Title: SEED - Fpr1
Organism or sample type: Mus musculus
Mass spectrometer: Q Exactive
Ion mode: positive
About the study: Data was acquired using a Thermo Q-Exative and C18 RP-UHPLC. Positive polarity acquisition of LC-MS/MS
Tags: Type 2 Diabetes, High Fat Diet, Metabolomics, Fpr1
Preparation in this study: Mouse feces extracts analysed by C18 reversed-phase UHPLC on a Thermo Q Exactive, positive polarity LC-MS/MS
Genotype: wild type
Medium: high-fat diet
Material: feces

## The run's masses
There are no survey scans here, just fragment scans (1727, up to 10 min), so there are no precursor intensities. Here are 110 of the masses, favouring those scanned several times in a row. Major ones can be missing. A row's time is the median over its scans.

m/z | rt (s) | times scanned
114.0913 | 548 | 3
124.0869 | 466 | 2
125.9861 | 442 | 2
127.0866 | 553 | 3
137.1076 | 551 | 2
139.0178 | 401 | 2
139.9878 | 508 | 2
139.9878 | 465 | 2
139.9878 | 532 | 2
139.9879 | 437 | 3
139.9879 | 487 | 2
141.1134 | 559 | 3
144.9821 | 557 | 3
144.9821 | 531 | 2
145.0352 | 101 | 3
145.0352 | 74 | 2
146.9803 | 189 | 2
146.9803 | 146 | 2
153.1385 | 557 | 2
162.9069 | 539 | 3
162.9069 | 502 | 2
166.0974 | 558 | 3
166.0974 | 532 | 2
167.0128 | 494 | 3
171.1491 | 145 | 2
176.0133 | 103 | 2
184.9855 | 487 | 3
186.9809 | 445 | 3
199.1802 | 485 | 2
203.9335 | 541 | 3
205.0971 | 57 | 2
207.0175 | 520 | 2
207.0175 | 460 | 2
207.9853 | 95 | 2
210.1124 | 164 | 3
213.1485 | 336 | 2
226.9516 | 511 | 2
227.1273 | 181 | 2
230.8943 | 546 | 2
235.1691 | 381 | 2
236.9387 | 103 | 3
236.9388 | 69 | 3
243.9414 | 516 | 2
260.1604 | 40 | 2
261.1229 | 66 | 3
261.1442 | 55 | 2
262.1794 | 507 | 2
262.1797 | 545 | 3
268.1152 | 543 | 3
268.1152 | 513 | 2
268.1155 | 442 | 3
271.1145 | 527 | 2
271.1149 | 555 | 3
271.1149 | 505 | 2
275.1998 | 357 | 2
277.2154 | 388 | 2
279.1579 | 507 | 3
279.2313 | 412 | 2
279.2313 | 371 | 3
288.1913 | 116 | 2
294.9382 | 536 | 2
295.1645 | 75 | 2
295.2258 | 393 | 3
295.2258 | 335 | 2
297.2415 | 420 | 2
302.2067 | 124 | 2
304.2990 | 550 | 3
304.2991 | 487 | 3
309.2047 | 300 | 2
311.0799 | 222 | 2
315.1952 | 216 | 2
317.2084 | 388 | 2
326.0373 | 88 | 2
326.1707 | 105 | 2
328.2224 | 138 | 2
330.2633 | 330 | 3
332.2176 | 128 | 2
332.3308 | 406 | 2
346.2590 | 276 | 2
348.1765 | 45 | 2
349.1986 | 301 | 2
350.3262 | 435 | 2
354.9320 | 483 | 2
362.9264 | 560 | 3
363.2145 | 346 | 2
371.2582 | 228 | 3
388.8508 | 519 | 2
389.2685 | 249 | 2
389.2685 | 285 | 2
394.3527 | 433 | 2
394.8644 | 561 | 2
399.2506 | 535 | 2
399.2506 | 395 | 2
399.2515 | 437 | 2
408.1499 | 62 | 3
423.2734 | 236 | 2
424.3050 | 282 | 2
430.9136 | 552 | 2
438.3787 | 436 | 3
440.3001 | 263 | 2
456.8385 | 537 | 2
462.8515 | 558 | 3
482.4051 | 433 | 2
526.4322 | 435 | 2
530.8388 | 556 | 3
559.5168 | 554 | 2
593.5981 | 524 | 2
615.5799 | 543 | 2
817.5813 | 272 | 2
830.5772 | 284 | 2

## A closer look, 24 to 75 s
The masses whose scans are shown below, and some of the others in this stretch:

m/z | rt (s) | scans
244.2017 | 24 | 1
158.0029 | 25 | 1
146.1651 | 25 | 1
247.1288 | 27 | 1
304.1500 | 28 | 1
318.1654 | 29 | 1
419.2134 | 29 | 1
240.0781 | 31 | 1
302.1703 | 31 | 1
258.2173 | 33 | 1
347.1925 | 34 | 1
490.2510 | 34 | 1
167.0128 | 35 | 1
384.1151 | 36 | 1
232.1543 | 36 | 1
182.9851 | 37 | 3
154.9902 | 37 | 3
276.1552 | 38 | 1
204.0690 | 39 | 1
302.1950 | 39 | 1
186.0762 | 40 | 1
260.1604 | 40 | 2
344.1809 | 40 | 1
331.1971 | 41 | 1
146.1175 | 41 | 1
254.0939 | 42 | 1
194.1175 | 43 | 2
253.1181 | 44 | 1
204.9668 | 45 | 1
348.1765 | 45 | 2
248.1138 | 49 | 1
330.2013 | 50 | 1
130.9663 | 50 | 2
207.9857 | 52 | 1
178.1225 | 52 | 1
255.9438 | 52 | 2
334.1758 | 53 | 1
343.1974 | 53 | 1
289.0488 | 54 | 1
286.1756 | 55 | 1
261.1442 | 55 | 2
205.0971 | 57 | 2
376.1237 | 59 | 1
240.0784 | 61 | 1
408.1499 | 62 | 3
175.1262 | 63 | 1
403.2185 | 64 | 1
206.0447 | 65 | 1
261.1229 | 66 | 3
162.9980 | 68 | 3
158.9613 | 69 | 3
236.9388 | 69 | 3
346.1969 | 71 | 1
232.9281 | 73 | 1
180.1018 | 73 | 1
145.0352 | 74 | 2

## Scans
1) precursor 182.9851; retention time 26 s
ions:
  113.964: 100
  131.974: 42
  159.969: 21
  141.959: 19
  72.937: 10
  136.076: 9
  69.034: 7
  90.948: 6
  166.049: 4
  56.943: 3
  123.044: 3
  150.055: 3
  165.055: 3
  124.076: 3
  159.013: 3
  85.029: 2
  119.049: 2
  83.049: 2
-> Likely inorganic or metal-containing ion.

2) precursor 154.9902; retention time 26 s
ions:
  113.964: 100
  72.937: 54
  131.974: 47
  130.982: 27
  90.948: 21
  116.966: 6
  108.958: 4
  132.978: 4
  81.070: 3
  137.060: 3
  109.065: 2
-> Likely inorganic or metal-containing ion.

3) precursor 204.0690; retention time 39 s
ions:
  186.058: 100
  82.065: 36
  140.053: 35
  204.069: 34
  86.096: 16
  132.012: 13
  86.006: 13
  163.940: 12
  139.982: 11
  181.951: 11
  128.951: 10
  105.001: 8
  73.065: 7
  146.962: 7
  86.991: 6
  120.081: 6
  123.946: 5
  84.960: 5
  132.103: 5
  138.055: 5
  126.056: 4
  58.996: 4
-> Ion C8H14NO3S+, likely [M+H]+ of C8H13NO3S; structure open. Class: Carboxylic acids and derivatives.
Peak formulas, by exact mass:
- 58.996 = C2H3S+
- 73.065 = C4H9O+
- 82.065 = C5H8N+
- 86.006 = C3H4NS+
- 86.096 = C5H12N+
- 86.991 = C3H3OS+
- 105.001 = C3H5O2S+ (loss of C5H9NO)
- 120.081 = C8H10N+
- 126.056 = C6H8NO2+ (loss of C2H6OS)
- 132.012 = C4H6NO2S+ (loss of C4H8O)
- 132.103 = C6H14NO2+ (loss of C2OS)
- 138.055 = C7H8NO2+
- 140.053 = C7H10NS+ (loss of CH2O2 + H2O)
- 186.058 = C8H12NO2S+ (loss of H2O)
- 204.069 = precursor

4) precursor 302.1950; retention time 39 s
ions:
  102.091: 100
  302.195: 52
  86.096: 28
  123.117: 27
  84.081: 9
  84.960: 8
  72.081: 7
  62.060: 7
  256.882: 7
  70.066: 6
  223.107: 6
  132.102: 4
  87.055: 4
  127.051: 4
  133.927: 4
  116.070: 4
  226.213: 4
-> [M+H]+ of C15H27NO5; best candidate, uncertain: CC1(C)CC(OC(=O)CCC(=O)O)CC(C)(C)N1CCO.
Peak formulas, by exact mass:
- 62.060 = C2H8NO+
- 70.066 = C4H8N+
- 72.081 = C4H10N+
- 84.081 = C5H10N+
- 86.096 = C5H12N+
- 102.091 = C5H12NO+
- 123.117 = C9H15+
- 132.102 = C6H14NO2+
- 302.195 = precursor
Structure candidates for C15H27NO5 [M+H]+, most likely first:
- CC1(C)CC(OC(=O)CCC(=O)O)CC(C)(C)N1CCO, p=0.58
- CC1(C)CC(O)CC(C)(C)N1CCOC(=O)CCC(=O)O, p=0.05
- CCON1C(C)(C)CC(OC(=O)CCC(=O)O)CC1(C)C, p=0.04
- CC(O)N1C(C)(C)CC(OC(=O)CCC(=O)O)CC1(C)C, p=0.03
- none of these, p=0.30

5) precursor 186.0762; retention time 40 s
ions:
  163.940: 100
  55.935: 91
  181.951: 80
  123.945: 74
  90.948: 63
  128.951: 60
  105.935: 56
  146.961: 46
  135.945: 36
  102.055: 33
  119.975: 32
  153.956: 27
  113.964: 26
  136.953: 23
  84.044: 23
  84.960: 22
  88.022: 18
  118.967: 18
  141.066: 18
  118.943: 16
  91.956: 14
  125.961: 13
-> Likely inorganic or metal-containing ion.

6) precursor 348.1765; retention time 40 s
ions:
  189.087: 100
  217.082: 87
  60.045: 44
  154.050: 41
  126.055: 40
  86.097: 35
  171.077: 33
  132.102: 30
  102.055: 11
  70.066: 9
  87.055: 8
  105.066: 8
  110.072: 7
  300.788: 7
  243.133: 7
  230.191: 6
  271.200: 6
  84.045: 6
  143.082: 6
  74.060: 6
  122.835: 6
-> Ion C14H26N3O7+, likely [M+H]+ of C14H25N3O7; structure open. Class: Carboxylic acids and derivatives.
Peak formulas, by exact mass:
- 60.045 = C2H6NO+
- 70.066 = C4H8N+
- 74.060 = C3H8NO+
- 84.045 = C4H6NO+
- 86.097 = C5H12N+
- 87.055 = C3H7N2O+
- 102.055 = C4H8NO2+
- 105.066 = C3H9N2O2+
- 110.072 = C5H8N3+
- 126.055 = C6H8NO2+
- 132.102 = C6H14NO2+
- 143.082 = C6H11N2O2+
- 154.050 = C7H8NO3+
- 171.077 = C7H11N2O3+
- 189.087 = C7H13N2O4+
- 217.082 = C8H13N2O5+
- 243.133 = C11H19N2O4+
Structure candidates for C14H25N3O7 [M+H]+, most likely first:
- Ser-Glu-Leu, CC(C)CC(NC(=O)C(CCC(=O)O)NC(=O)C(N)CO)C(=O)O, p=0.24
- Ser-Glu-Ile, CCC(C)C(NC(=O)C(CCC(=O)O)NC(=O)C(N)CO)C(=O)O, p=0.07
- none of these, p=0.69

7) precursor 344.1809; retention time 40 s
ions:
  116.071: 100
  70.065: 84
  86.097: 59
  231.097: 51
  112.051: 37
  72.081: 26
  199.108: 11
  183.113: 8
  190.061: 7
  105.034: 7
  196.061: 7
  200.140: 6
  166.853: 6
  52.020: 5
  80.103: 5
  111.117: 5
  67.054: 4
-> Tentatively Leu-Asp-Pro, CC(C)CC(N)C(=O)NC(CC(=O)O)C(=O)N1CCCC1C(=O)O or a related isomer (C15H25N3O6, [M+H]+).
Peak formulas, by exact mass:
- 67.054 = C5H7+
- 70.065 = C4H8N+
- 72.081 = C4H10N+
- 86.097 = C5H12N+
- 105.034 = C7H5O+
- 111.117 = C8H15+
- 112.051 = C4H6N3O+
- 116.071 = C5H10NO2+
- 183.113 = C9H15N2O2+
- 196.061 = C9H10NO4+
- 199.108 = C9H15N2O3+
- 200.140 = C9H18N3O2+
- 231.097 = C9H15N2O5+
Structure candidates for C15H25N3O6 [M+H]+, most likely first:
- Leu-Asp-Pro, CC(C)CC(N)C(=O)NC(CC(=O)O)C(=O)N1CCCC1C(=O)O, p=0.17
- Ile-Asp-Pro, CCC(C)C(N)C(=O)NC(CC(=O)O)C(=O)N1CCCC1C(=O)O, p=0.08
- none of these, p=0.75

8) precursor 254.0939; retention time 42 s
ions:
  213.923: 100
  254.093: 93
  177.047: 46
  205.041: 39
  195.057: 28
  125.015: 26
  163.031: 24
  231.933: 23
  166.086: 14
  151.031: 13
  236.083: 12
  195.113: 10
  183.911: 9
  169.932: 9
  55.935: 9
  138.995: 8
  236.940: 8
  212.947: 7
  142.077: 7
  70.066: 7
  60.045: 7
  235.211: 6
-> Ion formula probably C13H17ClNO2+. The call may need more than this one scan.
Peak formulas, by exact mass:
- 60.045 = C2H6NO+
- 70.066 = C4H8N+
- 125.015 = C7H6Cl+
- 138.995 = C7H4ClO+
- 151.031 = C9H8Cl+
- 163.031 = C10H8Cl+ (loss of C3H9NO2)
- 166.086 = C9H12NO2+ (loss of C4H5Cl)
- 177.047 = C11H10Cl+ (loss of C2H7NO2)
- 195.057 = C11H12ClO+ (loss of C2H5NO)
- 205.041 = C12H10ClO+
- 236.083 = C13H15ClNO+ (loss of H2O)
- 254.093 = precursor
Structure candidates for C13H16ClNO2 [M+H]+, most likely first:
- Cyclohexanone, 2-(2-chlorophenyl)-6-hydroxy-2-(methylamino), CNC1(c2ccccc2Cl)CCCC(O)C1=O, p=0.17
- 4-Hydroxyketamine, CNC1(c2ccccc2Cl)CC(O)CCC1=O, p=0.13
- CNC1(c2ccccc2Cl)CCC(O)CC1=O, p=0.10
- none of these, p=0.60

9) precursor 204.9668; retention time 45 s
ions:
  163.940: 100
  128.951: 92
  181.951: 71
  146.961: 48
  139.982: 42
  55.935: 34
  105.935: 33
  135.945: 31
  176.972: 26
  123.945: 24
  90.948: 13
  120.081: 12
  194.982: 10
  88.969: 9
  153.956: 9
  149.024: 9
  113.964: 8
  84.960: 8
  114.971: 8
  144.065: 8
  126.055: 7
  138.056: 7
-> Likely inorganic or metal-containing ion.

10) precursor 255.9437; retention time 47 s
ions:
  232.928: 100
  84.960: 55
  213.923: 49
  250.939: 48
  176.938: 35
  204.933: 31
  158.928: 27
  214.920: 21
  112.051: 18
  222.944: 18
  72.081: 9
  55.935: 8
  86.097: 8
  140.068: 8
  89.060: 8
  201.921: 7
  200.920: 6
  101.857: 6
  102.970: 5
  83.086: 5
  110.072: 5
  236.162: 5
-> Likely inorganic or metal-containing ion.

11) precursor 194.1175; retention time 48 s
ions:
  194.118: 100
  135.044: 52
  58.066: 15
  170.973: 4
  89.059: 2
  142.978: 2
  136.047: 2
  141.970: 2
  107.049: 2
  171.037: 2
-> [M]+ of C11H16NO2; best candidate, uncertain: (4-carboxyphenyl)methyl-trimethylazanium, C[N+](C)(C)Cc1ccc(C(=O)O)cc1.
Peak formulas, by exact mass:
- 58.066 = C3H8N+
- 135.044 = C8H7O2+ (loss of C3H9N)
- 194.118 = precursor
Structure candidates for C11H16NO2 [M]+, most likely first:
- (4-carboxyphenyl)methyl-trimethylazanium, C[N+](C)(C)Cc1ccc(C(=O)O)cc1, p=0.56
- (3-carboxyphenyl)methyl-trimethylazanium, C[N+](C)(C)Cc1cccc(C(=O)O)c1, p=0.06
- none of these, p=0.38

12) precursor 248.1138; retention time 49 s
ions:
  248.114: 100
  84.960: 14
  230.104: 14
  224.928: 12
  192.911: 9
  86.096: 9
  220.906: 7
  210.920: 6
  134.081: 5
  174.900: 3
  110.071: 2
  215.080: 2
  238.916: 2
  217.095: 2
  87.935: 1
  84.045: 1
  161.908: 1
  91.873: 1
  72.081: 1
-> Ion formula probably C10H18NO6+. A better scan would help confirm this.

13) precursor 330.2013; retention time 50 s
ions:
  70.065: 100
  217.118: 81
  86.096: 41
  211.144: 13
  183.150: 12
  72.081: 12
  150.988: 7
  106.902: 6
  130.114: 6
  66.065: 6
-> Tentatively Ile-Pro-Thr, CCC(C)C(N)C(=O)N1CCCC1C(=O)NC(C(=O)O)C(C)O or a related isomer (C15H27N3O5, [M+H]+). Class: Carboxylic acids and derivatives.
Peak formulas, by exact mass:
- 70.065 = C4H8N+
- 72.081 = C4H10N+
- 86.096 = C5H12N+
- 183.150 = C10H19N2O+
- 211.144 = C11H19N2O2+
- 217.118 = C9H17N2O4+

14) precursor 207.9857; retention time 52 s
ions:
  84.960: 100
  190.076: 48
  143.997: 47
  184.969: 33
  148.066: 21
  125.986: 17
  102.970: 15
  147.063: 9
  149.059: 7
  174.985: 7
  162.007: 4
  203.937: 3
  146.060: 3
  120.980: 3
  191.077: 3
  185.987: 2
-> Likely calcium adduct ion: CaC6H6N3OS+.

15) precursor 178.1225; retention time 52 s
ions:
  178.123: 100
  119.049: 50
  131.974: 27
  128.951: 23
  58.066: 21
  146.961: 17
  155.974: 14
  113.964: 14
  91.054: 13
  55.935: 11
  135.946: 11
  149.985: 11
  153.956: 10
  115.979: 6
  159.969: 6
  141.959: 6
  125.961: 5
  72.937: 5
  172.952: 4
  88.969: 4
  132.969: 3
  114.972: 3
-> The ion is C11H16NO+.

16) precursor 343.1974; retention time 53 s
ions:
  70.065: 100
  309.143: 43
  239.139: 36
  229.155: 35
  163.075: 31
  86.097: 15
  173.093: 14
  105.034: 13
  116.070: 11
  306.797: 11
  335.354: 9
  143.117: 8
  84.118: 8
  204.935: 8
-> Ion formula probably C15H27N4O5+.
Peak formulas, by exact mass:
- 70.065 = C4H8N+
- 86.097 = C5H12N+
- 105.034 = C7H5O+
- 116.070 = C5H10NO2+
- 143.117 = C7H15N2O+
- 163.075 = C10H11O2+
- 173.093 = C7H13N2O3+
- 229.155 = C11H21N2O3+
- 239.139 = C12H19N2O3+
Structure candidates for C15H26N4O5 [M+H]+, most likely first:
- Asn-Pro-Ile, CCC(C)C(NC(=O)C1CCCN1C(=O)C(N)CC(N)=O)C(=O)O, p=0.13
- CCC(C)C(NC(=O)C1CCCN1C(=O)CNC(=O)CN)C(=O)O (in silico), p=0.03
- none of these, p=0.84

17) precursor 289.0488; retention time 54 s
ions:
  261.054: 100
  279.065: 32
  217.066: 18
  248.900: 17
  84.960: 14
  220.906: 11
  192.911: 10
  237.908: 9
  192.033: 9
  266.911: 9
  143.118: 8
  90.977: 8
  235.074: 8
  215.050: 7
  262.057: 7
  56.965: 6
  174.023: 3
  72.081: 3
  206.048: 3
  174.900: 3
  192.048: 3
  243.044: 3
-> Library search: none. No formula scored well. Losses from the precursor: CO to 261.054.

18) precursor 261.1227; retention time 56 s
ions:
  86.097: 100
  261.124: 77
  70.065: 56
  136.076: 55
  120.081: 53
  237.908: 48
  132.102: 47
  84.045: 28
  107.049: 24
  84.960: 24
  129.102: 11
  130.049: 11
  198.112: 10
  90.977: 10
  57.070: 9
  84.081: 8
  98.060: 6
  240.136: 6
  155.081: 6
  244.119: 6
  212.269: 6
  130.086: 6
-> Ion C14H17N2O3+, likely [M+H]+ of C14H16N2O3; structure open. Class: Carboxylic acids and derivatives.
Peak formulas, by exact mass:
- 57.070 = C4H9+
- 70.065 = C4H8N+
- 84.045 = C4H6NO+
- 84.081 = C5H10N+
- 86.097 = C5H12N+
- 98.060 = C5H8NO+
- 107.049 = C7H7O+
- 120.081 = C8H10N+
- 129.102 = C6H13N2O+
- 130.049 = C5H8NO3+
- 130.086 = C6H12NO2+
- 136.076 = C8H10NO+
- 155.081 = C7H11N2O2+
- 261.124 = precursor
Structure candidates for C14H16N2O3 [M+H]+, most likely first:
- cyclo(Phe-4-Hyp), O=C1C(Cc2ccccc2)N=C(O)C2CC(O)CN12, p=0.28
- cyclo(tyrosyl-prolyl), O=C1NC(Cc2ccc(O)cc2)C(=O)N2CCCC12, p=0.25
- cyclo(-L-Phe-D-6-Hyp), O=C1C(Cc2ccccc2)N=C(O)C2(O)CCCN12, p=0.12
- none of these, p=0.35

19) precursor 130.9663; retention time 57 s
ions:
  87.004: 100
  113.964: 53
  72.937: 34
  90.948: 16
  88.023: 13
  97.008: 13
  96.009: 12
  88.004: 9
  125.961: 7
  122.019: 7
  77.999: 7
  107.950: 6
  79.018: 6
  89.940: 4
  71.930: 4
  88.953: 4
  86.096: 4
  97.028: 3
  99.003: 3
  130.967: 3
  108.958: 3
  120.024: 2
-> Likely iron adduct ion: FeC2H5NO2+.

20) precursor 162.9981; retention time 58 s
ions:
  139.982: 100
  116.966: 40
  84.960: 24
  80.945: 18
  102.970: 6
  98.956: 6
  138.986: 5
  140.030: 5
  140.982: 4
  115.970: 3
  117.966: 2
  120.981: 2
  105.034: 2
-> Likely inorganic or metal-containing ion.

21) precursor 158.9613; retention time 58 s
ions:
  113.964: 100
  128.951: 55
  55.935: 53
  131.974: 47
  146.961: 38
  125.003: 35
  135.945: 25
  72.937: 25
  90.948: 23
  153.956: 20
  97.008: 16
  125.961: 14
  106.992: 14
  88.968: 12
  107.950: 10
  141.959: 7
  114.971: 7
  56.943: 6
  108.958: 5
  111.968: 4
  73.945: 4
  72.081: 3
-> Likely salt cluster ion.

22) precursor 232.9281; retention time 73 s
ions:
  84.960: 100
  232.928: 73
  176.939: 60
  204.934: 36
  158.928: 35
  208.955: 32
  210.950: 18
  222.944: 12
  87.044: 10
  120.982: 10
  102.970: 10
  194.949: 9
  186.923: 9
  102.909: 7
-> Likely inorganic or metal-containing ion.

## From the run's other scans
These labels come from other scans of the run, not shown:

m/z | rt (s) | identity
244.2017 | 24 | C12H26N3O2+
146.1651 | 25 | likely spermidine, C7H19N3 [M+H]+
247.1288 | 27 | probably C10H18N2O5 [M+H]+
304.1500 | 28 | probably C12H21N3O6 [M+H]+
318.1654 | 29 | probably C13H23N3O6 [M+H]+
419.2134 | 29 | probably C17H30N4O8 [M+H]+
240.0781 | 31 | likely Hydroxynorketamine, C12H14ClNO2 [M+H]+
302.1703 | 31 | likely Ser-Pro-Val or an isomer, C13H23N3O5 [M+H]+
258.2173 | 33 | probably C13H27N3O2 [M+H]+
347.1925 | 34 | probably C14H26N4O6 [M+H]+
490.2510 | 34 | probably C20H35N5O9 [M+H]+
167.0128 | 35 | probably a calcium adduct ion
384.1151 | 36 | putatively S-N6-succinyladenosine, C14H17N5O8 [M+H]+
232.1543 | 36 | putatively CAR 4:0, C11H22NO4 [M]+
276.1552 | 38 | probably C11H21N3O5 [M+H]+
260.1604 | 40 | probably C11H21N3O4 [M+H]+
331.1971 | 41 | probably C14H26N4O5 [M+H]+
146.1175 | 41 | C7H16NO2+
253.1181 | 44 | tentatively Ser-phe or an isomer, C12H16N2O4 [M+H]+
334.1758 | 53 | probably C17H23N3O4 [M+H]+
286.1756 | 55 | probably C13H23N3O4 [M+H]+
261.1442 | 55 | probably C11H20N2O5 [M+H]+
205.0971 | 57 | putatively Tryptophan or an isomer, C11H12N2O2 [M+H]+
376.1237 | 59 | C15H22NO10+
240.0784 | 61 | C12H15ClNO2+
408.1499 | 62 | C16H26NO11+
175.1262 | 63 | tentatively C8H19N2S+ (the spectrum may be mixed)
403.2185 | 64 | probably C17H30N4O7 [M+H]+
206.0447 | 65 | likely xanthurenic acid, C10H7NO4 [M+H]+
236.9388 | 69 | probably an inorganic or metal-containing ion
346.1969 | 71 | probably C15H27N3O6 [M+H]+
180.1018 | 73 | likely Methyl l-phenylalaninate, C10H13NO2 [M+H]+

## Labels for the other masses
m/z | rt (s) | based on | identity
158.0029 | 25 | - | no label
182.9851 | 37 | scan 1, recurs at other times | probably an inorganic or metal-containing ion (perhaps background, or a peak's tail)
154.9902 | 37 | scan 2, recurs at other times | probably an inorganic or metal-containing ion (perhaps background, or a peak's tail)
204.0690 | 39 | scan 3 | probably C8H13NO3S [M+H]+
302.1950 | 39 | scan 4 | tentatively CC1(C)CC(OC(=O)CCC(=O)O)CC(C)(C)N1CCO, C15H27NO5 [M+H]+, usually a lab contaminant
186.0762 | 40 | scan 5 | probably an inorganic or metal-containing ion
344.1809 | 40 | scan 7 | tentatively Leu-Asp-Pro or an isomer, C15H25N3O6 [M+H]+
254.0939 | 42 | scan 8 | tentatively C13H17ClNO2+
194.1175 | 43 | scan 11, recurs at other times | tentatively (4-carboxyphenyl)methyl-trimethylazanium, C11H16NO2 [M]+, usually a lab contaminant (perhaps background, or a peak's tail)
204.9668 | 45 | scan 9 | probably an inorganic or metal-containing ion
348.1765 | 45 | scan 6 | probably C14H25N3O7 [M+H]+
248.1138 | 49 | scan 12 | tentatively C10H18NO6+
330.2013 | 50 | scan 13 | tentatively Ile-Pro-Thr or an isomer, C15H27N3O5 [M+H]+
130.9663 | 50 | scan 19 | probably an iron adduct ion
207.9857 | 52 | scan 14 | probably a calcium adduct ion
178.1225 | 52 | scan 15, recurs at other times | probably C11H16NO+ (perhaps background, or a peak's tail)
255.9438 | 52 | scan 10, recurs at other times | probably an inorganic or metal-containing ion (perhaps background, or a peak's tail)
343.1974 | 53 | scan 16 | tentatively C15H27N4O5+
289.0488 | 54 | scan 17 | no label
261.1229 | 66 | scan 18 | probably C14H16N2O3 [M+H]+
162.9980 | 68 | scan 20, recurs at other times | probably an inorganic or metal-containing ion (perhaps background, or a peak's tail)
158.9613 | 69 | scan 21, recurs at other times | probably a salt cluster ion (perhaps background, or a peak's tail)
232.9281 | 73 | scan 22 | probably an inorganic or metal-containing ion
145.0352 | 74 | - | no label